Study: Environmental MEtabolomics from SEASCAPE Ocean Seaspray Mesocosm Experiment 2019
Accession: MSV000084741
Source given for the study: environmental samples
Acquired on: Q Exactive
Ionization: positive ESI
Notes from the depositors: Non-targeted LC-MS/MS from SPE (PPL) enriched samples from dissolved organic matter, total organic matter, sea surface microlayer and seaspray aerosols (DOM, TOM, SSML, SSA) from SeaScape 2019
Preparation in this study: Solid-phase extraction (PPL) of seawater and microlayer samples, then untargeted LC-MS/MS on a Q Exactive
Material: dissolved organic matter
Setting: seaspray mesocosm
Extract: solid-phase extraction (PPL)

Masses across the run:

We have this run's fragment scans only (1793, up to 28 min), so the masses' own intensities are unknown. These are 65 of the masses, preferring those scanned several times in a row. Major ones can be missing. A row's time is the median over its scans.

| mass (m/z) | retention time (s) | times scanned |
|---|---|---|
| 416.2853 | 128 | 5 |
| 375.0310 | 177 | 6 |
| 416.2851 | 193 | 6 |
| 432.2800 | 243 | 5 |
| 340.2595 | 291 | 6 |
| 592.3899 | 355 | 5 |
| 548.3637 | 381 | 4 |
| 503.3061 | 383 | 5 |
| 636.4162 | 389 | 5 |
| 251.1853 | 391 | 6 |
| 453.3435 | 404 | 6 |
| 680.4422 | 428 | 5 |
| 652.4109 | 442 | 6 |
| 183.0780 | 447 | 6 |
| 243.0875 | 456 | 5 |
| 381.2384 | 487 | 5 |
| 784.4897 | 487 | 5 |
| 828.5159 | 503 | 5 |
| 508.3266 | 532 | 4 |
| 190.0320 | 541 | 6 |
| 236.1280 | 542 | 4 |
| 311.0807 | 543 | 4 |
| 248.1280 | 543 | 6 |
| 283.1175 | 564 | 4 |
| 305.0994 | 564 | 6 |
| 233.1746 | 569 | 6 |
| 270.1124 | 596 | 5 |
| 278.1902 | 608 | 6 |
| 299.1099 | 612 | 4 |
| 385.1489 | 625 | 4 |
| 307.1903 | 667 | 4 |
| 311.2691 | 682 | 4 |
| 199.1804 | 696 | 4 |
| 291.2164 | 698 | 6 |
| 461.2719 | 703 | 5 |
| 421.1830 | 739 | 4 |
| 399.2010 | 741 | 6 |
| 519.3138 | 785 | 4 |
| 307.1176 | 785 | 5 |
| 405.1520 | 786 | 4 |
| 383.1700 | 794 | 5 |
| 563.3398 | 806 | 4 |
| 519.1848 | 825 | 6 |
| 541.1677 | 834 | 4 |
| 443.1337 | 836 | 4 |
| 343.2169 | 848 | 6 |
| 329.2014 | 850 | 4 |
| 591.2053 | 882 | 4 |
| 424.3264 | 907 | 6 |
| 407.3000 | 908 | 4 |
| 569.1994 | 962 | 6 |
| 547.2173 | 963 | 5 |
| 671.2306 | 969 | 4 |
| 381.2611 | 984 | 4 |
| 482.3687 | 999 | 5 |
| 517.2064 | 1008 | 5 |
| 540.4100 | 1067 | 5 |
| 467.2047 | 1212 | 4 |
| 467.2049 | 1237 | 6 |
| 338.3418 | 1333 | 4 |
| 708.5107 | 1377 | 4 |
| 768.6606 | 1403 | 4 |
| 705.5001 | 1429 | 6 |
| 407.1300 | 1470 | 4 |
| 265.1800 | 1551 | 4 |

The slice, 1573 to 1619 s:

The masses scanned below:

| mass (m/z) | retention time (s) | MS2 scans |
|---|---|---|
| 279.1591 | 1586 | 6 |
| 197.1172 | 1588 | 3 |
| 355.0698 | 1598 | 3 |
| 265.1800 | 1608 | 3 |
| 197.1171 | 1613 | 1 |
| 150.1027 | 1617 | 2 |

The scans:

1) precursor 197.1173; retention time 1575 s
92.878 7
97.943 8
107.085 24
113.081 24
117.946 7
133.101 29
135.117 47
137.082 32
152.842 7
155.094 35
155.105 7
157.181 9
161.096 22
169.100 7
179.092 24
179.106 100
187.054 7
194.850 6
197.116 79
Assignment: Likely Loliolide, CC1(C)CC(O)CC2(C)OC(=O)C=C12 (C11H16O3, [M+H]+). Confidence 0.77.
Fragment ions:
  107.085: C8H11+ loss of C3H6O3
  133.101: C10H13+ loss of CH2O2 + H2O
  135.117: C10H15+ loss of CH2O3
  155.105: C9H15O2+ loss of C2H2O
  161.096: C11H13O+ loss of 2 H2O
  179.106: C11H15O2+ loss of H2O
  197.116: C11H17O3+ precursor
Chance of each structure for C11H16O3 [M+H]+:
  Loliolide, CC1(C)CC(O)CC2(C)OC(=O)C=C12: 0.77
  none of these: 0.23

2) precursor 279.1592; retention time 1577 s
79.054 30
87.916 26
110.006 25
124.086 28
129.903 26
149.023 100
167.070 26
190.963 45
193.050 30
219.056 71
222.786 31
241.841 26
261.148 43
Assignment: Ion C16H23O4+, likely [M+H]+ of C16H22O4; structure open.

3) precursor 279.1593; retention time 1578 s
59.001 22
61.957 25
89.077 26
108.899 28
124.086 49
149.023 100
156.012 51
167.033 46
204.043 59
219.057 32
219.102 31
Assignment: Likely Dibutyl phthalate, CCCCOC(=O)c1ccccc1C(=O)OCCCC or a close isomer (C16H22O4, [M+H]+).

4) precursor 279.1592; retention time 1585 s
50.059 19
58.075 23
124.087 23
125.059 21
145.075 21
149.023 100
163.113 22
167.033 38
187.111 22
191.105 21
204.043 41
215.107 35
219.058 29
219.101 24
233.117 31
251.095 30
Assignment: Ion C16H23O4+, likely [M+H]+ of C16H22O4; structure open.

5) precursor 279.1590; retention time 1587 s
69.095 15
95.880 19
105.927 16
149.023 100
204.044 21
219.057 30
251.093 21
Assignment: Ion C16H23O4+, likely [M+H]+ of C16H22O4; structure open.

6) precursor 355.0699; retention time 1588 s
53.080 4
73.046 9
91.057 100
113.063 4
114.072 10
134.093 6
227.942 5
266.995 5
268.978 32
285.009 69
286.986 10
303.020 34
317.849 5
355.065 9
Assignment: Reads as siloxane background ion. Confidence 0.95.

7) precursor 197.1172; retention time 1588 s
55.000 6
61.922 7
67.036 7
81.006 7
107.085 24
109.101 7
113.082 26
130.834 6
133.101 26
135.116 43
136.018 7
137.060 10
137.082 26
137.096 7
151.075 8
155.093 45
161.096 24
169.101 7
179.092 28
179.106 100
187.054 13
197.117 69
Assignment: Likely Loliolide, CC1(C)CC(O)CC2(C)OC(=O)C=C12 (C11H16O3, [M+H]+). Confidence 0.77.
Fragment ions:
  107.085: C8H11+ loss of C3H6O3
  109.101: C8H13+ loss of C3H4O3
  133.101: C10H13+ loss of CH2O2 + H2O
  135.116: C10H15+ loss of CH2O3
  137.060: C8H9O2+ loss of C3H8O
  137.096: C9H13O+ loss of C2H4O2
  151.075: C9H11O2+ loss of C2H6O
  161.096: C11H13O+ loss of 2 H2O
  179.106: C11H15O2+ loss of H2O
  197.117: C11H17O3+ precursor
Chance of each structure for C11H16O3 [M+H]+:
  Loliolide, CC1(C)CC(O)CC2(C)OC(=O)C=C12: 0.77
  none of these: 0.23

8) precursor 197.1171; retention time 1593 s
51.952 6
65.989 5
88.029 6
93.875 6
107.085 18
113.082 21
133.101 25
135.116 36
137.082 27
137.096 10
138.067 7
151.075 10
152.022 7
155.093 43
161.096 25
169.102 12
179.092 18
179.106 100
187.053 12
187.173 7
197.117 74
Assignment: Likely Loliolide, CC1(C)CC(O)CC2(C)OC(=O)C=C12 (C11H16O3, [M+H]+). Confidence 0.78.
Fragment ions:
  107.085: C8H11+ loss of C3H6O3
  133.101: C10H13+ loss of CH2O2 + H2O
  135.116: C10H15+ loss of CH2O3
  137.096: C9H13O+ loss of C2H4O2
  151.075: C9H11O2+ loss of C2H6O
  161.096: C11H13O+ loss of 2 H2O
  179.106: C11H15O2+ loss of H2O
  197.117: C11H17O3+ precursor
Chance of each structure for C11H16O3 [M+H]+:
  Loliolide, CC1(C)CC(O)CC2(C)OC(=O)C=C12: 0.78
  none of these: 0.22

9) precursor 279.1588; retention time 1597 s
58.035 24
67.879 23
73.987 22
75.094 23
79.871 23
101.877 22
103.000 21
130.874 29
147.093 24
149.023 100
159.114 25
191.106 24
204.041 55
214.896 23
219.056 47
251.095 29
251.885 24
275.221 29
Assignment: Ion C16H23O4+, likely [M+H]+ of C16H22O4; structure open.

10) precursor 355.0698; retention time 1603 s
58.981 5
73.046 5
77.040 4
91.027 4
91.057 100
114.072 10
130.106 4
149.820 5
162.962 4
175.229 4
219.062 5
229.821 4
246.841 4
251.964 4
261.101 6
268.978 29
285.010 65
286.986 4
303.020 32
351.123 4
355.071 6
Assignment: Reads as siloxane background ion. Confidence 0.95.

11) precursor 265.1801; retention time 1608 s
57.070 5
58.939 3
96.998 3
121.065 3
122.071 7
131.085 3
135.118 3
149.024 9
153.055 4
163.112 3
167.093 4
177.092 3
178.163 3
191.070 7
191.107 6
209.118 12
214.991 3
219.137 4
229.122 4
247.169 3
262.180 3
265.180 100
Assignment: Tentative composition C16H25O3+.

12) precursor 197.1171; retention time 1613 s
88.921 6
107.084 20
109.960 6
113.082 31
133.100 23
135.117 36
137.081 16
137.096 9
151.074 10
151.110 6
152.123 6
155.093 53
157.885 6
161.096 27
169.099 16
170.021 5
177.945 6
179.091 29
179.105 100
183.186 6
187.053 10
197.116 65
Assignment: Composition C11H17O3+; not identified further. This scan alone may not settle the call.

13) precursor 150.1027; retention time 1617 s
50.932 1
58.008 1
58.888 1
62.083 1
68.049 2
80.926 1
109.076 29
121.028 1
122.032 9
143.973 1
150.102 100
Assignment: Composition C8H12N3+; not identified further. This scan alone may not settle the call. Confidence 0.97.
Fragment ions:
  68.049: C4H6N+ loss of C4H6N2
  109.076: C6H9N2+ loss of C2H3N
  150.102: C8H12N3+ precursor

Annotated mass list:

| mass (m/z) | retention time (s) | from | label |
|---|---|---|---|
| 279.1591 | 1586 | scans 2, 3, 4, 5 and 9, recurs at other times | likely Dibutyl phthalate or an isomer, C16H22O4 [M+H]+, usually a lab contaminant (perhaps background, or a peak's tail) |
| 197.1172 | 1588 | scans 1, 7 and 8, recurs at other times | likely Loliolide, C11H16O3 [M+H]+ (perhaps background, or a peak's tail) |
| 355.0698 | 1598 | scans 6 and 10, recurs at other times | probably a siloxane background ion (perhaps background, or a peak's tail) |
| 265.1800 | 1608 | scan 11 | tentatively C16H25O3+ |
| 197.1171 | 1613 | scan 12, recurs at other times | probably C11H17O3+ (perhaps background, or a peak's tail) |
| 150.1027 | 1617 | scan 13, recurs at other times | probably C8H12N3+ (perhaps background, or a peak's tail) |